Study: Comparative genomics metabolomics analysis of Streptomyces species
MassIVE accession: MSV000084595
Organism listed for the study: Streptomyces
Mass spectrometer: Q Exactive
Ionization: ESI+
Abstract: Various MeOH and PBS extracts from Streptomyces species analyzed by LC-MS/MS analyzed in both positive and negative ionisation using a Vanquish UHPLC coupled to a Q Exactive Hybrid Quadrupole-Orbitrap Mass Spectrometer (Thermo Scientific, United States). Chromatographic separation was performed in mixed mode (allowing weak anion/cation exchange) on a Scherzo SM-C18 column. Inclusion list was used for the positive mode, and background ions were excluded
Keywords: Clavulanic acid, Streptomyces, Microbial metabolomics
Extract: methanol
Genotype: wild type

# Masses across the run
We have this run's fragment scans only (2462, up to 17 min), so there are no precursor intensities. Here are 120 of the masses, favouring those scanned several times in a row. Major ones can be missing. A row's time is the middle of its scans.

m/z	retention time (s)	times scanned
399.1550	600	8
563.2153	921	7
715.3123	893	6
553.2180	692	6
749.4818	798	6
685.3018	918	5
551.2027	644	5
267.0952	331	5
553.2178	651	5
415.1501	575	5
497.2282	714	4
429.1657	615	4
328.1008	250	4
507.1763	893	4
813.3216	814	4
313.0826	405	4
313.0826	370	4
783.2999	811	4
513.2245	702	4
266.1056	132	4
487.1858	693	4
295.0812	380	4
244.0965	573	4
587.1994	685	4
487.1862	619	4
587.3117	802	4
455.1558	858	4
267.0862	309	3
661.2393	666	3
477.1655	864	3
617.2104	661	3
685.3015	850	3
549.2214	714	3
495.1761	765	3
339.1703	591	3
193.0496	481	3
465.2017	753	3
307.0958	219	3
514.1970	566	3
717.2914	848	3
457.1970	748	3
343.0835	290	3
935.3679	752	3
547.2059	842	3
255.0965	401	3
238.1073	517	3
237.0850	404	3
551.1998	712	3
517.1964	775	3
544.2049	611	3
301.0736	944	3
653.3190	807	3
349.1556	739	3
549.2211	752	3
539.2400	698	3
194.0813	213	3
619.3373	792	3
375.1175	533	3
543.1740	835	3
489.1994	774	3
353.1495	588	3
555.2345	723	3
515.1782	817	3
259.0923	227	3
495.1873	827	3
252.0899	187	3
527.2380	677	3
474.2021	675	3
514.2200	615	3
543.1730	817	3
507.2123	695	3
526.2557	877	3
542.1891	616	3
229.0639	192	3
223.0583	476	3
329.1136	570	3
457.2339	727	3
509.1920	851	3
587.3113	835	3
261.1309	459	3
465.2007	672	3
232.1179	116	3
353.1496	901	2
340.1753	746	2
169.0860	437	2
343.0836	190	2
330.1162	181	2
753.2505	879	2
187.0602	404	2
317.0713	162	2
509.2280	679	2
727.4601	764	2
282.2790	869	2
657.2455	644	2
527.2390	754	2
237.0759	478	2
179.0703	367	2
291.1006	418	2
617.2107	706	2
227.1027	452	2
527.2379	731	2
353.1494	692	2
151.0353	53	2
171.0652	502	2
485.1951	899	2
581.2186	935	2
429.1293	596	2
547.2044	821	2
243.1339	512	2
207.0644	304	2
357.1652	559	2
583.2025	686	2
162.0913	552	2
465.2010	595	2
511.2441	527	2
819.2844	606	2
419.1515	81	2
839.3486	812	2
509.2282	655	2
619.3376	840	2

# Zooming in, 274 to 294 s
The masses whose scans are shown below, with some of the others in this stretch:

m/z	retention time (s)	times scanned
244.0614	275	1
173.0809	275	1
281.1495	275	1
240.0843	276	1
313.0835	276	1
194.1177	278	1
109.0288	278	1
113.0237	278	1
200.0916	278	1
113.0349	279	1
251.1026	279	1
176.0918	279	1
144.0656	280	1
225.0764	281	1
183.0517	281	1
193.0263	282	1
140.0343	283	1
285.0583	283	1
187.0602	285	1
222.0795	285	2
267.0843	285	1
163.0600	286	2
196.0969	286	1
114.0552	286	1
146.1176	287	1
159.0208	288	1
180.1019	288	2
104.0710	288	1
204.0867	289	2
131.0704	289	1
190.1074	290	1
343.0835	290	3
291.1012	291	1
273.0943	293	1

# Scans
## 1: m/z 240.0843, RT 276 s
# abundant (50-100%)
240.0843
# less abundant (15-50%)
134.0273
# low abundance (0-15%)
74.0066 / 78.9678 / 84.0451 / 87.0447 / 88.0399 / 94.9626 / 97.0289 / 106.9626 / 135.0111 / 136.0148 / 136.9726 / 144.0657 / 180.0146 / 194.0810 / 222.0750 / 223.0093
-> Ion formula probably C9H15NNaO5+. This ion alone may not settle the call.

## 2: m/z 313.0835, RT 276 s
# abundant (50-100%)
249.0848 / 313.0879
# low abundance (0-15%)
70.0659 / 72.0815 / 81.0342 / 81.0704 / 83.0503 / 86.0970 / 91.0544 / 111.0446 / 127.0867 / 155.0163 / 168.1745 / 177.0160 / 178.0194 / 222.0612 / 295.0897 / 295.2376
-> Fragments with one fitting formula: 127.0867 C6H11N2O+, 111.0446 C6H7O2+, 91.0544 C7H7+, 86.0970 C5H12N+, 81.0704 C6H9+.

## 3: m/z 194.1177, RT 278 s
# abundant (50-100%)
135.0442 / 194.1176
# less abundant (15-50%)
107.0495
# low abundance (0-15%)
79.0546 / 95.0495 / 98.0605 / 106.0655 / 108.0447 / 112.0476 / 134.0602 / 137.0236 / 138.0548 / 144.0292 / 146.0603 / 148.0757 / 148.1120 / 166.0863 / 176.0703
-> The ion is C11H16NO2+. (p = 0.99).
Assigned peaks: 194.1176 C11H16NO2+ precursor; 135.0442 C8H7O2+ (C3H9N lost); 107.0495 C7H7O+ (C4H9NO lost); 98.0605 C5H8NO+ (C6H8O lost)

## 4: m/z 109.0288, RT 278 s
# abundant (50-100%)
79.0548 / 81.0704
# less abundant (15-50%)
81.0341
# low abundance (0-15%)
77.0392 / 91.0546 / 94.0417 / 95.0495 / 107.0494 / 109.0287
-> Ion formula probably C6H5O2+. Some main peaks are unassigned, so the spectrum may be mixed.

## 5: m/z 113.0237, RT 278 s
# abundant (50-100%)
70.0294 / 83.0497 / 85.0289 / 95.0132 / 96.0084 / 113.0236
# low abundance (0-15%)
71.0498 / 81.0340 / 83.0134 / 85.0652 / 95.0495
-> Ion formula probably C5H5O3+.

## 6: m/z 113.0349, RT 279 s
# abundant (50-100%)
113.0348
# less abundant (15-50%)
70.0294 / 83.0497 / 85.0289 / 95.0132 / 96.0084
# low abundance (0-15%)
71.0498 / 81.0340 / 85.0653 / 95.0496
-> C4H5N2O2+; most likely C4H4N2O2 as [M+H]+. No structure assigned.

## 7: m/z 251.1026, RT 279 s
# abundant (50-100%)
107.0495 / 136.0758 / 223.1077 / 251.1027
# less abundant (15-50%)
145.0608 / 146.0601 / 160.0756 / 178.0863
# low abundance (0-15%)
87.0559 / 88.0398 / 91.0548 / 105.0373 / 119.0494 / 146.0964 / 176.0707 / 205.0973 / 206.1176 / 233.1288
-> C12H15N2O4+; most likely C12H14N2O4 as [M+H]+. No structure assigned. (p = 0.84).
Assigned peaks: 251.1027 C12H15N2O4+ precursor; 223.1077 C11H15N2O3+ (CO lost); 205.0973 C11H13N2O2+ (CH2O2 lost); 178.0863 C10H12NO2+ (C2H3NO2 lost); 176.0707 C10H10NO2+ (C2H5NO2 lost); 160.0756 C10H10NO+ (C2H5NO3 lost); 146.0964 C10H12N+; 146.0601 C9H8NO+; 145.0608 C5H9N2O3+; 136.0758 C8H10NO+; 119.0494 C8H7O+; 107.0495 C7H7O+; 91.0548 C7H7+; 88.0398 C3H6NO2+; 87.0559 C3H7N2O+
Chance of each structure: 0.46 Cyclo-(D-seryl-tyrosyl), O=C1NC(Cc2ccc(O)cc2)C(=O)NC1CO as [M+H]+; 0.05 Ser-Tyr, NC(CO)C(=O)NC(Cc1ccc(O)cc1)C(=O)O as [M+H-H2O]+; 0.49 none of these

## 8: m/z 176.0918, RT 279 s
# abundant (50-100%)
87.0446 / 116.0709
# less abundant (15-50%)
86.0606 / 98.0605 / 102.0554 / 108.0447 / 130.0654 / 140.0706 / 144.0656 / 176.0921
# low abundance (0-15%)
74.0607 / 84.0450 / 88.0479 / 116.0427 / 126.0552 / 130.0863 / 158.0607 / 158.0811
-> C7H14NO4+; most likely C7H13NO4 as [M+H]+. No structure assigned. (p = 0.92).
Assigned peaks: 176.0921 C7H14NO4+ precursor; 158.0811 C7H12NO3+ (H2O lost); 144.0656 C6H10NO3+ (CH4O lost); 140.0706 C7H10NO2+ (2 H2O lost); 130.0863 C6H12NO2+ (CH2O2 lost); 126.0552 C6H8NO2+; 116.0709 C5H10NO2+ (C2H4O2 lost); 108.0447 C6H6NO+; 102.0554 C4H8NO2+ (C3H6O2 lost); 98.0605 C5H8NO+ (C2H6O3 lost); 87.0446 C4H7O2+ (C3H7NO2 lost); 86.0606 C4H8NO+ (C3H6O3 lost); 84.0450 C4H6NO+ (C3H8O3 lost); 74.0607 C3H8NO+

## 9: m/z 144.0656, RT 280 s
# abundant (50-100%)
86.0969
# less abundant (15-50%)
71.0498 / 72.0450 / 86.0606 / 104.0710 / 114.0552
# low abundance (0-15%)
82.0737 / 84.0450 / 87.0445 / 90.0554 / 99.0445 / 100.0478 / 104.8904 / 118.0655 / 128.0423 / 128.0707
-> The ion is C6H10NO3+. This scan alone may not settle the call. (p = 0.97).
Assigned peaks: 114.0552 C5H8NO2+ (CH2O lost); 86.0606 C4H8NO+ (C2H2O2 lost); 72.0450 C3H6NO+ (C3H4O2 lost); 71.0498 C4H7O+ (C2H3NO2 lost)

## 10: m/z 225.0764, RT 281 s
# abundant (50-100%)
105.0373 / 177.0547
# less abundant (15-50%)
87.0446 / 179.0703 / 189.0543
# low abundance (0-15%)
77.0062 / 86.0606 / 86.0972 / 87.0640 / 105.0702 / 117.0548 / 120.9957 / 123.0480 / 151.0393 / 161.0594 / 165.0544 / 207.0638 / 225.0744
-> Ion formula probably C11H13O5+. This scan alone may not settle the call. (p = 0.83).
Assigned peaks: 225.0744 C11H13O5+ precursor; 189.0543 C11H9O3+ (2 H2O lost); 179.0703 C10H11O3+ (CH2O2 lost); 177.0547 C10H9O3+ (CH4O2 lost); 161.0594 C10H9O2+ (CH2O2 + H2O lost); 117.0548 C5H9O3+; 87.0446 C4H7O2+

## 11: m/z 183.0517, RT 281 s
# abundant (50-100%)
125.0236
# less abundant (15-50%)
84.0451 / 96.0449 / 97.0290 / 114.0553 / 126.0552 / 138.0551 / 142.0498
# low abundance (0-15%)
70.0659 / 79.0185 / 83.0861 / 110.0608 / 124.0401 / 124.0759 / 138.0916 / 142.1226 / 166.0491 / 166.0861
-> Ion formula probably C6H7N4O3+. This scan alone may not settle the call.

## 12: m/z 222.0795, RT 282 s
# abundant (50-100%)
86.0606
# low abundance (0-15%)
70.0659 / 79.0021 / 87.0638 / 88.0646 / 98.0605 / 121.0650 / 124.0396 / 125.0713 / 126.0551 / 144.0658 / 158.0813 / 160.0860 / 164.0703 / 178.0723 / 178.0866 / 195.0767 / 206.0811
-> Ion formula probably C8H16NO4S+. (p = 0.67).
Assigned peaks: 158.0813 C7H12NO3+ (CH4OS lost); 124.0396 C6H6NO2+; 86.0606 C4H8NO+

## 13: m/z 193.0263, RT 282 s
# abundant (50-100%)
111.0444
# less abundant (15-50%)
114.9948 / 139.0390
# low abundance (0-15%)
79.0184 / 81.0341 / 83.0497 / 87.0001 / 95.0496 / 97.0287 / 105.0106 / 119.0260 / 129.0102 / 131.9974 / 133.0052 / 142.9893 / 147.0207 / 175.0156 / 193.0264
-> C7H10ClO4+; most likely C7H9ClO4 as [M+H]+. No structure assigned. (p = 0.89).
Assigned peaks: 193.0264 C7H10ClO4+ precursor; 175.0156 C7H8ClO3+ (H2O lost); 147.0207 C6H8ClO2+ (CH2O2 lost); 139.0390 C7H7O3+; 133.0052 C5H6ClO2+ (C2H4O2 lost); 114.9948 C5H4ClO+ (C2H6O3 lost); 111.0444 C6H7O2+ (CH3ClO2 lost); 105.0106 C4H6ClO+ (C3H4O3 lost); 83.0497 C5H7O+
Chance of each structure for C7H9ClO4 [M+H]+: 0.04 6-chloro-4,5-dihydroxy-2-(hydroxymethyl)cyclohex-2-en-1-one, O=C1C(CO)=CC(O)C(O)C1Cl; 0.03 O=C1C=C(CO)C(O)C(O)C1Cl (in silico); 0.03 O=CC1=CC(O)C(O)C(O)C1Cl (in silico); 0.90 none of these

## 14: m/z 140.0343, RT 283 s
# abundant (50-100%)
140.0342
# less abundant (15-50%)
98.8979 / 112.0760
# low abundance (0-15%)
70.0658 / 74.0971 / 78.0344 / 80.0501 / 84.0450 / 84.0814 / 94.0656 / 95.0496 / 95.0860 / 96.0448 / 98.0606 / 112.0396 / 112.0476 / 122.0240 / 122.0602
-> Ion formula probably C6H6NO3+.

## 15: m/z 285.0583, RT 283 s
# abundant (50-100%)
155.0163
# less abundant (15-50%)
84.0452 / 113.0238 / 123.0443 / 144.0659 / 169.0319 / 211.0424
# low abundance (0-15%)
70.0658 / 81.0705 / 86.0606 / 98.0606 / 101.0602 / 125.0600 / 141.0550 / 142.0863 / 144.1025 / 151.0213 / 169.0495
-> Fragments with one fitting formula: 141.0550 C7H9O3+, 125.0600 C7H9O2+, 123.0443 C7H7O2+, 113.0238 C5H5O3+, 101.0602 C5H9O2+, 98.0606 C5H8NO+.

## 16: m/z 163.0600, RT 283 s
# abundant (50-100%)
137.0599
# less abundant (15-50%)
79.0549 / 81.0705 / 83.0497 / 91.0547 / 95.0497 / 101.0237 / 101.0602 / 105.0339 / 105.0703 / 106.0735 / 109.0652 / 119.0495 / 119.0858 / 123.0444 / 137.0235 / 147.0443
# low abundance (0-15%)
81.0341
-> Ion formula probably C6H11O5+. This scan alone may not settle the call. Some main peaks are unassigned, so the spectrum may be mixed.

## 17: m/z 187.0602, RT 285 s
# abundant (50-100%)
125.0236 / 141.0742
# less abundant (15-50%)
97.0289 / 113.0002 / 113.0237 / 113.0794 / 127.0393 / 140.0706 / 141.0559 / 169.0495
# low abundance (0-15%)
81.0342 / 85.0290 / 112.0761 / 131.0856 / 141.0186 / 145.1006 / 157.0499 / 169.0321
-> Ion formula probably C8H11O5+.

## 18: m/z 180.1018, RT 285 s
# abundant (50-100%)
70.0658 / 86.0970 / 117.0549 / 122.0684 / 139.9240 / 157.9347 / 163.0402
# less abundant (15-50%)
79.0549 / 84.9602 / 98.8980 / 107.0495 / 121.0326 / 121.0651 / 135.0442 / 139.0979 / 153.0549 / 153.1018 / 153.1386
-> The ion is C10H14NO2+. Some main peaks are unassigned, so the spectrum may be mixed.

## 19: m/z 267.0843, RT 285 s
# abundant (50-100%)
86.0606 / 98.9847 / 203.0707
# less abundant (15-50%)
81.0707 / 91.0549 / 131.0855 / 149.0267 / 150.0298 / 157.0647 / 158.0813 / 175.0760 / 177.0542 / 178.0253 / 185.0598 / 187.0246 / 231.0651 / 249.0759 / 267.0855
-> Fragments with one fitting formula: 158.0813 C7H12NO3+, 157.0647 C11H9O+, 150.0298 C6H4N3O2+, 131.0855 C10H11+, 91.0549 C7H7+, 86.0606 C4H8NO+.

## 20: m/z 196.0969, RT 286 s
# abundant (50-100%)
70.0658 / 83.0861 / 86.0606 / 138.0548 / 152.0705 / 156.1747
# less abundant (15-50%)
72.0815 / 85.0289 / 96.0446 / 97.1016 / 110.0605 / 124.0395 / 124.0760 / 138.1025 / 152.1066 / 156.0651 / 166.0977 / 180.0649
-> Ion formula probably C10H14NO3+. (p = 0.65).
Assigned peaks: 156.0651 C7H10NO3+ (C3H4 lost); 152.1066 C9H14NO+ (CO2 lost); 152.0705 C8H10NO2+ (C2H4O lost); 138.0548 C7H8NO2+ (C3H6O lost); 124.0760 C7H10NO+ (C3H4O2 lost); 124.0395 C6H6NO2+ (C4H8O lost); 110.0605 C6H8NO+ (C4H6O2 lost); 97.1016 C7H13+ (C3HNO3 lost); 96.0446 C5H6NO+; 86.0606 C4H8NO+; 85.0289 C4H5O2+; 83.0861 C6H11+; 72.0815 C4H10N+; 70.0658 C4H8N+

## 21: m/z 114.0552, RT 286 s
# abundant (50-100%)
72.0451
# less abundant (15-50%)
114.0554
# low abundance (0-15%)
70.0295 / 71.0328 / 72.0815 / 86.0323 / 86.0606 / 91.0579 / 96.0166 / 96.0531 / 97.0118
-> C5H8NO2+; most likely C5H7NO2 as [M+H]+. No structure assigned. (p = 0.84).
Assigned peaks: 114.0554 C5H8NO2+ precursor; 86.0606 C4H8NO+ (CO lost); 72.0451 C3H6NO+ (C2H2O lost)

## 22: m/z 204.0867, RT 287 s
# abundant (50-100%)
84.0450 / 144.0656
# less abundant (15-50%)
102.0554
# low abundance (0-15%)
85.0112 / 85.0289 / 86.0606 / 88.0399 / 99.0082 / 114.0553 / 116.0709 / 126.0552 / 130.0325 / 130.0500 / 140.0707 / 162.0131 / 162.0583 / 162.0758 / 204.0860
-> Level 3: related to the [M+H]+ ion of N-acetyl-dl-glutamic acid, CC(=O)NC(CCC(=O)O)C(=O)O, with +CH2 (+14.0157 Da). Ion C8H14NO5+, neutral C8H13NO5. The link is tentative.
Assigned peaks: 204.0860 C8H14NO5+ precursor; 162.0758 C6H12NO4+ (C2H2O lost); 144.0656 C6H10NO3+ (C2H4O2 lost); 140.0707 C7H10NO2+ (CH2O2 + H2O lost); 130.0500 C5H8NO3+ (C3H6O2 lost); 126.0552 C6H8NO2+ (C2H6O3 lost); 116.0709 C5H10NO2+ (C3H4O3 lost); 102.0554 C4H8NO2+; 88.0399 C3H6NO2+; 86.0606 C4H8NO+; 84.0450 C4H6NO+

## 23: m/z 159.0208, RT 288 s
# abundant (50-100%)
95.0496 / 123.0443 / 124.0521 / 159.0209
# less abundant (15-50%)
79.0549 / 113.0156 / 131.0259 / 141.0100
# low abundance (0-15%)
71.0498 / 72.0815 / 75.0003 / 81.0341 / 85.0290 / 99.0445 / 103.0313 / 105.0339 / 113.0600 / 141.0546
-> C7H8ClO2+; most likely C7H7ClO2 as [M+H]+. No structure assigned. (p = 0.91).
Assigned peaks: 159.0209 C7H8ClO2+ precursor; 141.0100 C7H6ClO+ (H2O lost); 131.0259 C6H8ClO+ (CO lost); 124.0521 C7H8O2+•; 123.0443 C7H7O2+ (HCl lost); 113.0156 C6H6Cl+ (CH2O2 lost); 105.0339 C7H5O+; 103.0313 C5H8Cl+ (C2O2 lost); 99.0445 C5H7O2+ (C2HCl lost); 95.0496 C6H7O+ (CHClO lost); 85.0290 C4H5O2+ (C3H3Cl lost); 81.0341 C5H5O+ (C2H3ClO lost); 79.0549 C6H7+ (CHClO2 lost); 71.0498 C4H7O+ (C3HClO lost)

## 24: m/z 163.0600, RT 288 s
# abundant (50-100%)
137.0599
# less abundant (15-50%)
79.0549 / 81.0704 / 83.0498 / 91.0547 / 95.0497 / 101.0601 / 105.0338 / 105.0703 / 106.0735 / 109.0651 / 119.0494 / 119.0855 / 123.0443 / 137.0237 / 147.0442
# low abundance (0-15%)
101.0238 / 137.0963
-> Ion formula probably C6H11O5+. This scan alone may not settle the call. Some main peaks are unassigned, so the spectrum may be mixed.

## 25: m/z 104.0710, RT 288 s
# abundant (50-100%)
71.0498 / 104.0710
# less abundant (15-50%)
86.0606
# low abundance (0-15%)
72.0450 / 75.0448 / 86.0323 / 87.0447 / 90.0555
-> C4H10NO2+; most likely C4H9NO2 as [M+H]+. No structure assigned.

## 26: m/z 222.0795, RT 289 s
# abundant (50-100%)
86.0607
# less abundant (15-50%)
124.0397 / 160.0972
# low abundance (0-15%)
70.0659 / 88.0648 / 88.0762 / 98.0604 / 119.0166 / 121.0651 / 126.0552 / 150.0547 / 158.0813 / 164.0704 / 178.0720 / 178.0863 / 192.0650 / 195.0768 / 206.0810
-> C8H16NO4S+; most likely C8H15NO4S as [M+H]+. No structure assigned. This scan alone may not settle the call. (p = 0.74).
Assigned peaks: 160.0972 C7H14NO3+ (CH2OS lost); 158.0813 C7H12NO3+ (CH4OS lost); 150.0547 C8H8NO2+; 126.0552 C6H8NO2+; 124.0397 C6H6NO2+; 121.0651 C8H9O+; 119.0166 C4H7O2S+; 98.0604 C5H8NO+; 88.0762 C4H10NO+; 86.0607 C4H8NO+; 70.0659 C4H8N+

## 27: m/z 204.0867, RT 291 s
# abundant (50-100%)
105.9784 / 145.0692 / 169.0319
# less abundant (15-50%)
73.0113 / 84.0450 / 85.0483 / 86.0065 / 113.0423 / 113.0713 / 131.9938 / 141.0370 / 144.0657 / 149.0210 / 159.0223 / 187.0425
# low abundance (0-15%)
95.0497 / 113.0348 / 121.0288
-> Ion formula probably C8H14NO5+. Some main peaks are unassigned, so the spectrum may be mixed.

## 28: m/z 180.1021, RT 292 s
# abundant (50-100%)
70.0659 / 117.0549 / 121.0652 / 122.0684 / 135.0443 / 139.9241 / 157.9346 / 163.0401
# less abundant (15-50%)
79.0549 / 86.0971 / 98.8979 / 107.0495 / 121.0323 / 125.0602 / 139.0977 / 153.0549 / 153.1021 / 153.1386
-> The ion is C10H14NO2+. Some main peaks are unassigned, so the spectrum may be mixed.

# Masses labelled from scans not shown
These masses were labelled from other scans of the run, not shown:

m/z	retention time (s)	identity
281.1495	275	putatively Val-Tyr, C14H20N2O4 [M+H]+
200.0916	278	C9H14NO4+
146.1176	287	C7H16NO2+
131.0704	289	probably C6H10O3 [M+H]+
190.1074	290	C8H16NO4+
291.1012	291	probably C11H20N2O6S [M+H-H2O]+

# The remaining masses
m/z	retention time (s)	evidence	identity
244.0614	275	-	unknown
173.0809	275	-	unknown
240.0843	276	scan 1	tentatively C9H15NNaO5+
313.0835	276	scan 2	unknown
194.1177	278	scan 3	C11H16NO2+
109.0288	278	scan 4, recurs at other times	tentatively C6H5O2+ (the spectrum may be mixed) (perhaps background, or a peak's tail)
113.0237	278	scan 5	tentatively C5H5O3+
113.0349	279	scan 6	probably C4H4N2O2 [M+H]+
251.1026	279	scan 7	probably C12H14N2O4 [M+H]+
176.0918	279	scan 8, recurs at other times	probably C7H13NO4 [M+H]+ (perhaps background, or a peak's tail)
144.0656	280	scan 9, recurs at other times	probably C6H10NO3+ (perhaps background, or a peak's tail)
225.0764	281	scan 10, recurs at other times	tentatively C11H13O5+ (perhaps background, or a peak's tail)
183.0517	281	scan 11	tentatively C6H7N4O3+
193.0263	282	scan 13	probably C7H9ClO4 [M+H]+
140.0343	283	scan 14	tentatively C6H6NO3+
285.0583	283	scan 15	unknown
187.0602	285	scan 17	tentatively C8H11O5+
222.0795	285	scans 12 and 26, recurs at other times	probably C8H15NO4S [M+H]+ (perhaps background, or a peak's tail)
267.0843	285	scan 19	unknown
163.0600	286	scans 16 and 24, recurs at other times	tentatively C6H11O5+ (the spectrum may be mixed) (perhaps background, or a peak's tail)
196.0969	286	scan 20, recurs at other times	tentatively C10H14NO3+ (perhaps background, or a peak's tail)
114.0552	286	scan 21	probably C5H7NO2 [M+H]+
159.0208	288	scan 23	probably C7H7ClO2 [M+H]+
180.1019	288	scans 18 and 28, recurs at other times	probably C10H14NO2+ (the spectrum may be mixed) (perhaps background, or a peak's tail)
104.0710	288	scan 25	probably C4H9NO2 [M+H]+
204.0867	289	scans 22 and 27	probably C8H13NO5 [M+H]+
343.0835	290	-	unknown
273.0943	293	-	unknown